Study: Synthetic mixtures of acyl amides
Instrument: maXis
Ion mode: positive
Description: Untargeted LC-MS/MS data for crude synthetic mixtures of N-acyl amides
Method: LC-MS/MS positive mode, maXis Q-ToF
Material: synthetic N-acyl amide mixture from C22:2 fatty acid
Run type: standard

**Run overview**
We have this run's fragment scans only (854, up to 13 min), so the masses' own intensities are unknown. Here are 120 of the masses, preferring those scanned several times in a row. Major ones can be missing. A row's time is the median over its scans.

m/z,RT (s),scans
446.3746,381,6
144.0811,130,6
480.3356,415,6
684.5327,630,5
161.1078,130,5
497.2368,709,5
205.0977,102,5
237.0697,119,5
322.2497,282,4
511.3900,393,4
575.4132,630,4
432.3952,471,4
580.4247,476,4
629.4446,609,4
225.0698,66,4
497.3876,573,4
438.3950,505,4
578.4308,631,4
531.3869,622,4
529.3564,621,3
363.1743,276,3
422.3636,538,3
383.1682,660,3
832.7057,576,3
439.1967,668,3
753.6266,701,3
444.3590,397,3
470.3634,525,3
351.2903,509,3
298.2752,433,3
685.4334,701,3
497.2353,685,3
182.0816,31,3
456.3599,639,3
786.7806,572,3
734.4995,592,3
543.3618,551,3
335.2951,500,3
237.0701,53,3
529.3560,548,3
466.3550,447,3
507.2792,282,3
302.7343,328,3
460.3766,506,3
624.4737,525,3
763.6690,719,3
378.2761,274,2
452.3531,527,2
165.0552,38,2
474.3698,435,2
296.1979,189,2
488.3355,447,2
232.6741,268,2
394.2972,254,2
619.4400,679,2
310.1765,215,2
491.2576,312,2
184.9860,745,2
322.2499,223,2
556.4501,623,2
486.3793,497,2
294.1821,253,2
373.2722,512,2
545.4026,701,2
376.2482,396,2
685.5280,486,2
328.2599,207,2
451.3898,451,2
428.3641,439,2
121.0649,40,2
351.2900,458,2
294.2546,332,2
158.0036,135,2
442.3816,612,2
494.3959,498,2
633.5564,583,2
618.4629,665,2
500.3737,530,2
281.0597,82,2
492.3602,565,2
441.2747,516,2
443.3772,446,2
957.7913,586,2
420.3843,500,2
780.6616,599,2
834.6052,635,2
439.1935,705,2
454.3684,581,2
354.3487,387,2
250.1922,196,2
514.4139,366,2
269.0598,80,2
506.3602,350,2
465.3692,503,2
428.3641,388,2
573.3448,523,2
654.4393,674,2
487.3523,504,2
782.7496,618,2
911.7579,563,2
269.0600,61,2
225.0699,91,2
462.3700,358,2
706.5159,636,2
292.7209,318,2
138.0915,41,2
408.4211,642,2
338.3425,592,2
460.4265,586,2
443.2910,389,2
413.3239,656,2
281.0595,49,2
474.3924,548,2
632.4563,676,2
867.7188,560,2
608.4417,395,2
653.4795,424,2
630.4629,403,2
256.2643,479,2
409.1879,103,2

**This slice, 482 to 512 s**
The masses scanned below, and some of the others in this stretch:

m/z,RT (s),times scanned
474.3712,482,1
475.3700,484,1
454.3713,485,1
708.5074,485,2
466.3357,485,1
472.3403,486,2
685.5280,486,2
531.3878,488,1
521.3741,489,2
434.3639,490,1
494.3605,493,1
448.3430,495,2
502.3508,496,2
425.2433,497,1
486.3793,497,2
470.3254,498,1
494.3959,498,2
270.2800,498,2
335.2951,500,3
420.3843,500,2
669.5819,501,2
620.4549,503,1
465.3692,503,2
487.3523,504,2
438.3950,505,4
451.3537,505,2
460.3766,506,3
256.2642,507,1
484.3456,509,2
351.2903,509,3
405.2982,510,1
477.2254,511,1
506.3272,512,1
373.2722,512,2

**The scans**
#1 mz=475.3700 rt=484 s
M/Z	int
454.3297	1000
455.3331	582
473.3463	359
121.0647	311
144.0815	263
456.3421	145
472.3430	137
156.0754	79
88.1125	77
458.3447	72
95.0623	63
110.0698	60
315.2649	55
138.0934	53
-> Best ion formula, uncertain: C32H47N2O+. This ion alone may not settle the call.

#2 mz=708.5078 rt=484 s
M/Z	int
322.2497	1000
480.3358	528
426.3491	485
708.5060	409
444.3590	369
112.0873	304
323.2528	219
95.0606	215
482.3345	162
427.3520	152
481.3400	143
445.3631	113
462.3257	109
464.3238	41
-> Low-mass fragments fit 112.0873 C5H10N3+, 95.0606 C5H7N2+. No formula scored well. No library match.

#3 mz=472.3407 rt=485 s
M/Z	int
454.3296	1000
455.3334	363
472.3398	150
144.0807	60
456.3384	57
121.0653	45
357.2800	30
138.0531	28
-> Neutral losses: H2O to 454.3296. No formula scored well. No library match.

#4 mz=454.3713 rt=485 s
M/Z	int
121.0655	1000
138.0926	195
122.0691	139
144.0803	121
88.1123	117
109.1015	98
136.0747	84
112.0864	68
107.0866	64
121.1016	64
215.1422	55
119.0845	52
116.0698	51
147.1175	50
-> Low-mass fragments fit 147.1175 C11H15+, 121.1016 C9H13+, 121.0655 C8H9O+, 112.0864 C5H10N3+, 109.1015 C8H13+, 88.1123 C5H14N+. No formula scored well. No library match.

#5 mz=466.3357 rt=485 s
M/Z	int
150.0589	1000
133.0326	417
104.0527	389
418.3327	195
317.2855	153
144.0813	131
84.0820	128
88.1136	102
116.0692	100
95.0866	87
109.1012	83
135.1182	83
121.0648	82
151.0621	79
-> C27H48NO3S+; most likely C27H47NO3S as [M+H]+. No structure assigned.
Assigned peaks: 418.3327: C26H44NO3+ loss of CH4S; 317.2855: C22H37O+; 150.0589: C5H12NO2S+; 133.0326: C5H9O2S+; 121.0648: C8H9O+; 109.1012: C8H13+; 104.0527: C4H10NS+; 95.0866: C7H11+

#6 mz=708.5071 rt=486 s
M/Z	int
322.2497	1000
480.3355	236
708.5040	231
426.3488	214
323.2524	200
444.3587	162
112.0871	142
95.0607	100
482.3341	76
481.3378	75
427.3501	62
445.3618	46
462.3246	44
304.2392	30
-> Low-mass fragments fit 112.0871 C5H10N3+, 95.0607 C5H7N2+. No formula scored well. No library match.

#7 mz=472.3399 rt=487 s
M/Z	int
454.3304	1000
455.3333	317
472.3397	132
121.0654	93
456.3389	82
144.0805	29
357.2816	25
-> Neutral losses: H2O to 454.3304. Low-mass fragments fit 121.0654 C8H9O+. No formula scored well. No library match.

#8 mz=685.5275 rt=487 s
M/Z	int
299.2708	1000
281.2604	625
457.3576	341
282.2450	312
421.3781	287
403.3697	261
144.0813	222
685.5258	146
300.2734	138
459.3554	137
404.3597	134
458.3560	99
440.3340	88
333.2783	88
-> No formula scored well. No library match.

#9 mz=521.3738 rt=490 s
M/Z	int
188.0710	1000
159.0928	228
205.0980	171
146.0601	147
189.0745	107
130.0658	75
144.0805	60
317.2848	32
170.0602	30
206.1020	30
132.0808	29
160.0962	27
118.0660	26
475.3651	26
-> C33H49N2O3+; most likely C33H48N2O3 as [M+H]+. No structure assigned. Class: Carboxylic acids and derivatives.
Assigned peaks: 205.0980: C11H13N2O2+; 188.0710: C11H10NO2+; 159.0928: C10H11N2+; 146.0601: C9H8NO+; 130.0658: C9H8N+

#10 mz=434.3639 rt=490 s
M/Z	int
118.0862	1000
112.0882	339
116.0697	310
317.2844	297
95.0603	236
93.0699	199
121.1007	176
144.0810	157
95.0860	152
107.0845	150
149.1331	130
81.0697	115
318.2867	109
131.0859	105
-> Ion formula C27H48NO3+; adduct and structure open.
Assigned peaks: 317.2844: C22H37O+; 149.1331: C11H17+; 131.0859: C10H11+; 121.1007: C9H13+; 118.0862: C5H12NO2+; 95.0860: C7H11+; 93.0699: C7H9+; 81.0697: C6H9+

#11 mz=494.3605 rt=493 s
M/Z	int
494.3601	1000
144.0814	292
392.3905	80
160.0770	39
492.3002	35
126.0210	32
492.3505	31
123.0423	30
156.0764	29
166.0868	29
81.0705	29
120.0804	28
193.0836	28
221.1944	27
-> Low-mass fragments fit 156.0764 C6H10N3O2+, 120.0804 C8H10N+, 81.0705 C6H9+. No formula scored well. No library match.

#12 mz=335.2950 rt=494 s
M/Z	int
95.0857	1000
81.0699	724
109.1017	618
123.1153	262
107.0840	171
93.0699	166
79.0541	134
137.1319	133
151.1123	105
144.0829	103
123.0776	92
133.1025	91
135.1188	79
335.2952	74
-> Candidate ion formulas, none certain: C22H39O2+, score 0.56. Under C22H39O2+: fragment formulas: 151.1123 C10H15O+, 137.1319 C10H17+, 109.1017 C8H13+, 95.0857 C7H11+, 93.0699 C7H9+, 81.0699 C6H9+, 79.0541 C6H7+. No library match.

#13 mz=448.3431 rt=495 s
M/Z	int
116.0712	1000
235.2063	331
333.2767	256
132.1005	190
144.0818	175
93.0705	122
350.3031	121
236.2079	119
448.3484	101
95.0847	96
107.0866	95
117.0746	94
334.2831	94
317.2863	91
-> Best ion formula, uncertain: C27H46NO4+. This ion alone may not settle the call.
Assigned peaks: 235.2063: C16H27O+; 116.0712: C5H10NO2+; 107.0866: C8H11+; 95.0847: C7H11+; 93.0705: C7H9+

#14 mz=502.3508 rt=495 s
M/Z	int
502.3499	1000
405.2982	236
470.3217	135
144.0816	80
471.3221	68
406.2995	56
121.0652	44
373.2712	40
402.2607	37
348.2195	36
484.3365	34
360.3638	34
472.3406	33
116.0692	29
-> Best ion formula, uncertain: C28H49NNaO5+. This ion alone may not settle the call.
Assigned peaks: 502.3499: precursor; 472.3406: C27H47NNaO4+ loss of CH2O; 405.2982: C23H42NaO4+ loss of C5H7NO; 402.2607: C22H37NNaO4+; 373.2712: C22H38NaO3+; 360.3638: C25H46N+; 121.0652: C8H9O+

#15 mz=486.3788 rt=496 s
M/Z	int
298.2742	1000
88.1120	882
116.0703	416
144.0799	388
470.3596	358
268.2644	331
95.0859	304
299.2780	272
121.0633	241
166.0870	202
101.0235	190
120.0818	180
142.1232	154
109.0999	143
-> Low-mass fragments fit 166.0870 C9H12NO2+, 142.1232 C8H16NO+, 116.0703 C5H10NO2+, 101.0235 C4H5O3+, 95.0859 C7H11+, 88.1120 C5H14N+. Candidate ion formulas, none certain: C27H52NO6+, score 0.45. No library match.

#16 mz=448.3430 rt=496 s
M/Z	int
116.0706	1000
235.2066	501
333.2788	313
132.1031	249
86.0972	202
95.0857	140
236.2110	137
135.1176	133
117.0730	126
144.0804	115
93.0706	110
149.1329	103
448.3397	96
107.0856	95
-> Ion formula C27H46NO4+; adduct and structure open.
Assigned peaks: 448.3397: precursor; 333.2788: C22H37O2+; 235.2066: C16H27O+; 149.1329: C11H17+; 135.1176: C10H15+; 132.1031: C6H14NO2+; 116.0706: C5H10NO2+; 107.0856: C8H11+; 95.0857: C7H11+; 93.0706: C7H9+; 86.0972: C5H12N+

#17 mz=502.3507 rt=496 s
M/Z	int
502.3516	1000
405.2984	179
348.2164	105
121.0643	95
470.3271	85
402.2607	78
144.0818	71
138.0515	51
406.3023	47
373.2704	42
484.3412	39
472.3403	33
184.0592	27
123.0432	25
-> Neutral losses: H2O to 484.3412, CH2O to 472.3403. No formula scored well. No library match.

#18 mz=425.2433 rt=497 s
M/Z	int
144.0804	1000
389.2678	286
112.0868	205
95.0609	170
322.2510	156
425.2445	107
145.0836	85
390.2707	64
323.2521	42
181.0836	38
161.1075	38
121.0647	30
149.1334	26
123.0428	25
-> Neutral losses: HCl to 389.2678. Low-mass fragments fit 112.0868 C5H10N3+, 95.0609 C5H7N2+. No formula scored well. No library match.

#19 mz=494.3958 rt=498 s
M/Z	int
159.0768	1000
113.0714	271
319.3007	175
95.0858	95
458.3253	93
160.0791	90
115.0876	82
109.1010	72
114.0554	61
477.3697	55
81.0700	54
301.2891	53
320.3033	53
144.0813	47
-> C28H52N3O4+; most likely C28H51N3O4 as [M+H]+. No structure assigned.
Assigned peaks: 477.3697: C28H49N2O4+ loss of NH3; 319.3007: C22H39O+; 301.2891: C22H37+; 159.0768: C6H11N2O3+; 115.0876: C5H11N2O+; 114.0554: C5H8NO2+; 113.0714: C5H9N2O+; 109.1010: C8H13+; 95.0858: C7H11+; 81.0700: C6H9+

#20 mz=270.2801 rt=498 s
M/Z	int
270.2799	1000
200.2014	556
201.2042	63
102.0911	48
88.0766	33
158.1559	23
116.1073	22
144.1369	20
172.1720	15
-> C17H36NO+; most likely C17H35NO as [M+H]+. No structure assigned.
Assigned peaks: 270.2799: precursor; 200.2014: C12H26NO+ loss of C5H10; 102.0911: C5H12NO+; 88.0766: C4H10NO+

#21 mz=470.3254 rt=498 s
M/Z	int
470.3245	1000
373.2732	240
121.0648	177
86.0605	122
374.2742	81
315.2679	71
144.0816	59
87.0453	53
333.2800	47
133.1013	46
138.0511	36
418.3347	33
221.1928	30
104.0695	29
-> Ion formula C27H45NNaO4+; adduct and structure open. This ion alone may not settle the call.
Assigned peaks: 470.3245: precursor; 333.2800: C22H37O2+; 133.1013: C10H13+; 121.0648: C8H9O+; 86.0605: C4H8NO+

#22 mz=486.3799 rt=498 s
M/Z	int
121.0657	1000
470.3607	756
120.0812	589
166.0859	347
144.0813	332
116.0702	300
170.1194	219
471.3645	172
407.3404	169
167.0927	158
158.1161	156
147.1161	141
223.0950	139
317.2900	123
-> Best ion formula, uncertain: C27H52NO6+.
Assigned peaks: 407.3404: C25H45NO3+•; 167.0927: C6H15O5+; 166.0859: C9H12NO2+; 121.0657: C8H9O+; 120.0812: C8H10N+; 116.0702: C5H10NO2+

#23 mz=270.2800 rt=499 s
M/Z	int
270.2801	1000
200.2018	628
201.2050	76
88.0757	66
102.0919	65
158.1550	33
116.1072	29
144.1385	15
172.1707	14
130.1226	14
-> C17H36NO+; most likely C17H35NO as [M+H]+. No structure assigned. Class: Fatty Acyls.
Assigned peaks: 270.2801: precursor; 200.2018: C12H26NO+ loss of C5H10; 158.1550: C9H20NO+; 116.1072: C6H14NO+; 102.0919: C5H12NO+; 88.0757: C4H10NO+

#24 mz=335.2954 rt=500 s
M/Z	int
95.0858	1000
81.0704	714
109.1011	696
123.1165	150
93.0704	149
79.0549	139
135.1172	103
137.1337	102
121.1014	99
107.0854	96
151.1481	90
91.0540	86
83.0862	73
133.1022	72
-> Ion formula C22H39O2+; adduct and structure open.
Assigned peaks: 151.1481: C11H19+; 137.1337: C10H17+; 135.1172: C10H15+; 133.1022: C10H13+; 123.1165: C9H15+; 121.1014: C9H13+; 109.1011: C8H13+; 107.0854: C8H11+; 95.0858: C7H11+; 93.0704: C7H9+; 91.0540: C7H7+; 83.0862: C6H11+; 81.0704: C6H9+; 79.0549: C6H7+

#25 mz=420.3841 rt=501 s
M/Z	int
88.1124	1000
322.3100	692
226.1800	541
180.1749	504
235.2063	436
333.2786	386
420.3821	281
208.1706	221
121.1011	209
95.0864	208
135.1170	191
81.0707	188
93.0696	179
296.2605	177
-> Ion formula C27H50NO2+; adduct and structure open.
Assigned peaks: 420.3821: precursor; 333.2786: C22H37O2+ loss of C5H13N; 322.3100: C21H40NO+ loss of C6H10O; 235.2063: C16H27O+; 226.1800: C13H24NO2+; 208.1706: C13H22NO+; 180.1749: C12H22N+; 135.1170: C10H15+; 121.1011: C9H13+; 95.0864: C7H11+; 93.0696: C7H9+; 88.1124: C5H14N+; 81.0707: C6H9+

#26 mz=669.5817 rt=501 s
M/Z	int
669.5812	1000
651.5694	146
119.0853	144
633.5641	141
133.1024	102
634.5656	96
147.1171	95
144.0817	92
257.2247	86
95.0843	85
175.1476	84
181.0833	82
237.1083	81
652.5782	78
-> Best ion formula, uncertain: C44H77O4+.

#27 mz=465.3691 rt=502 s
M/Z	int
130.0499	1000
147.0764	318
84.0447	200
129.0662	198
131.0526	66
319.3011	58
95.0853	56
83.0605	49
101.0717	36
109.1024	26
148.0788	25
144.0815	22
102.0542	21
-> [M+H]+ of FA 22:2 amide of glutamine, C27H48N2O4; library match, given at the level the spectrum supports.
Assigned peaks: 319.3011: C22H39O+; 147.0764: C5H11N2O3+; 130.0499: C5H8NO3+; 129.0662: C5H9N2O2+; 102.0542: C4H8NO2+; 101.0717: C4H9N2O+; 95.0853: C7H11+; 84.0447: C4H6NO+; 83.0605: C4H7N2+

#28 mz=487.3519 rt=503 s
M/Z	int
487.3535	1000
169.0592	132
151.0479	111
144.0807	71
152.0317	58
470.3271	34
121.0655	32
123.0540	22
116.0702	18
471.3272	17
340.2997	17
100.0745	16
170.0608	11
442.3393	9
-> Elutes with scan 27, and the two masses fit one molecule, C27H48N2O4, as [M+H]+ there and [M+Na]+ here. So this ion is probably C27H48N2NaO4+.
Assigned peaks: 487.3535: precursor; 470.3271: C27H45NNaO4+ loss of NH3; 169.0592: C5H10N2NaO3+; 152.0317: C5H7NNaO3+; 151.0479: C5H8N2NaO2+; 123.0540: C4H8N2NaO+; 121.0655: C8H9O+; 116.0702: C5H10NO2+

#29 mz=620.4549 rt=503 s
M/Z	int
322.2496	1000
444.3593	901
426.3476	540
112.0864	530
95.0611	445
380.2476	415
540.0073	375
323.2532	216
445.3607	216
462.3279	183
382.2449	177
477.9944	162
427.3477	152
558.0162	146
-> Low-mass fragments fit 112.0864 C5H10N3+, 95.0611 C5H7N2+. No formula scored well. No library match.

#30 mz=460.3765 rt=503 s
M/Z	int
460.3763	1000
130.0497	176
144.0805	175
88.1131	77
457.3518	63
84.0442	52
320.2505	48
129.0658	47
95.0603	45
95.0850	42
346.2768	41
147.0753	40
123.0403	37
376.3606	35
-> C27H51NNaO3+; most likely C27H51NO3 as [M+Na]+. No structure assigned. This ion alone may not settle the call.
Assigned peaks: 460.3763: precursor; 130.0497: C5H8NO3+; 95.0850: C7H11+; 88.1131: C5H14N+; 84.0442: C4H6NO+

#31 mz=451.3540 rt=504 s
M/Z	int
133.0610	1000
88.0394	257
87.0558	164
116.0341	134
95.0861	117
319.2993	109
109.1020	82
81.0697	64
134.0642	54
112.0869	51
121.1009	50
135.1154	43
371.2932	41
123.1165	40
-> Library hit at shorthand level: FA 22:2 amide of asparagine | C26H46N2O4 | [M+H]+.
Assigned peaks: 319.2993: C22H39O+; 133.0610: C4H9N2O3+; 123.1165: C9H15+; 121.1009: C9H13+; 116.0341: C4H6NO3+; 109.1020: C8H13+; 95.0861: C7H11+; 88.0394: C3H6NO2+; 87.0558: C3H7N2O+; 81.0697: C6H9+

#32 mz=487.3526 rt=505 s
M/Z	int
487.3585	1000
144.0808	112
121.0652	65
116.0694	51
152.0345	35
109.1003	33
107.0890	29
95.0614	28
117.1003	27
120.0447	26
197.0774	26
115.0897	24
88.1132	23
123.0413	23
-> Elutes with scan 27, and the two masses fit one molecule, C27H48N2O4, as [M+H]+ there and [M+Na]+ here. Going by this scan only: Low-mass fragments fit 121.0652 C8H9O+. No formula scored well. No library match.

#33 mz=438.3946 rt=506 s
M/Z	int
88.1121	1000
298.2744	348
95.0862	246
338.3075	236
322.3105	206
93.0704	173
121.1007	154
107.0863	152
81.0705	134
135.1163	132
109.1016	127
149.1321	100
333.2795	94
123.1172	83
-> Comes out with scan 30, and together they fit one molecule, C27H51NO3, as [M+Na]+ there and [M+H]+ here. The ion is then C27H52NO3+.
Assigned peaks: 338.3075: C21H40NO2+; 322.3105: C21H40NO+; 298.2744: C18H36NO2+; 149.1321: C11H17+; 135.1163: C10H15+; 123.1172: C9H15+; 121.1007: C9H13+; 109.1016: C8H13+; 107.0863: C8H11+; 95.0862: C7H11+; 93.0704: C7H9+; 88.1121: C5H14N+; 81.0705: C6H9+
Structure candidates for C27H51NO3 [M+H]+, most likely first: CCCCCNC(=O)CCCCCCCCCCCC=CCCCCCCCC(=O)O (in silico): 13%; none of these: 87%

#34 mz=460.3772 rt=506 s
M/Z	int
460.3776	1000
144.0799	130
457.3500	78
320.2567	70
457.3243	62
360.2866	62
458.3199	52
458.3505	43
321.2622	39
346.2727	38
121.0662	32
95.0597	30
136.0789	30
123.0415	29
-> Ion formula C27H51NNaO3+; adduct and structure open. This ion alone may not settle the call.

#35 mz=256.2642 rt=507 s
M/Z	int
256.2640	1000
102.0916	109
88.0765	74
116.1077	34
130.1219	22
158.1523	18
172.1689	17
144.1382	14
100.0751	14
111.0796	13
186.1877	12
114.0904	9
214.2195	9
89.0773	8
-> Tentatively amylamine-C11:0, CCCCCCCCCCC(=O)NCCCCC or a related isomer (C16H33NO, [M+H]+). Class: Fatty Acyls. This scan alone may not settle the call.
Assigned peaks: 256.2640: precursor; 172.1689: C10H22NO+ loss of C6H12; 144.1382: C8H18NO+; 130.1219: C7H16NO+; 116.1077: C6H14NO+; 102.0916: C5H12NO+; 100.0751: C5H10NO+; 88.0765: C4H10NO+

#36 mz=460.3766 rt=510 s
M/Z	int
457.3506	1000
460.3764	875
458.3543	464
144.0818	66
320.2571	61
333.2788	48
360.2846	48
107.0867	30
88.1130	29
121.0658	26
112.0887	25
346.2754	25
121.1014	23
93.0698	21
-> Ion formula C27H51NNaO3+; adduct and structure open. This ion alone may not settle the call.

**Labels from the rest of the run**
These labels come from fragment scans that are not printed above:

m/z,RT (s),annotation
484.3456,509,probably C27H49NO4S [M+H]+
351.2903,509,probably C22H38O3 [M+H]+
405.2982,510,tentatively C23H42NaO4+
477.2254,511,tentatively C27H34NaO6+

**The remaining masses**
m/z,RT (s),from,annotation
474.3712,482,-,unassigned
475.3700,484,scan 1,tentatively C32H47N2O+
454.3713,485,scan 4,unassigned
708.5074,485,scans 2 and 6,unassigned
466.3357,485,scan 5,probably C27H47NO3S [M+H]+
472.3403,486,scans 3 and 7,unassigned
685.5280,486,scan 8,unassigned
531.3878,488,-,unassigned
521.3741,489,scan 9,probably C33H48N2O3 [M+H]+
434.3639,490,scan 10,C27H48NO3+
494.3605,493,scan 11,unassigned
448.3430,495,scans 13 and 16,tentatively C27H46NO4+
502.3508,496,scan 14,tentatively C28H49NNaO5+
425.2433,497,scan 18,unassigned
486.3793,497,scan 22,tentatively C27H52NO6+
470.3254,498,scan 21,probably C27H45NNaO4+
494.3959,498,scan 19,probably C28H51N3O4 [M+H]+
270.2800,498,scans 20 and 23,probably C17H35NO [M+H]+
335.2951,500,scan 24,C22H39O2+
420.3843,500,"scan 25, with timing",probably [M+H-H2O]+ of the molecule that gives 438.3950 (C27H51NO3)
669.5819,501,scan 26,tentatively C44H77O4+
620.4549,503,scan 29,unassigned
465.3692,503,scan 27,"putatively FA 22:2 amide of glutamine, C27H48N2O4 [M+H]+"
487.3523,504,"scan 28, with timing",probably [M+Na]+ of the molecule that gives 465.3692 (putatively FA 22:2 amide of glutamine)
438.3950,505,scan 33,probably C27H51NO3 [M+H]+
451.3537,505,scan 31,"putatively FA 22:2 amide of asparagine, C26H46N2O4 [M+H]+"
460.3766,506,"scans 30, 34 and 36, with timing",probably [M+Na]+ of the molecule that gives 438.3950 (C27H51NO3)
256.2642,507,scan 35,"tentatively amylamine-C11:0 or an isomer, C16H33NO [M+H]+"
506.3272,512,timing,probably [M+Na]+ of the molecule that gives 484.3456 (C27H49NO4S)
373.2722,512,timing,probably [M+Na]+ of the molecule that gives 351.2903 (C22H38O3)

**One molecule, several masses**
- At 503 s, 2 masses probably come from one molecule, putatively FA 22:2 amide of glutamine (C27H48N2O4): 465.3692 [M+H]+ and 487.3523 [M+Na]+.
- At 505 s, 3 masses probably come from one molecule, C27H51NO3: 438.3950 [M+H]+, 460.3766 [M+Na]+ and 420.3843 [M+H-H2O]+.
- At 509 s, 2 masses probably come from one molecule, C27H49NO4S: 484.3456 [M+H]+ and 506.3272 [M+Na]+.
- At 509 s, 2 masses probably come from one molecule, C22H38O3: 351.2903 [M+H]+ and 373.2722 [M+Na]+.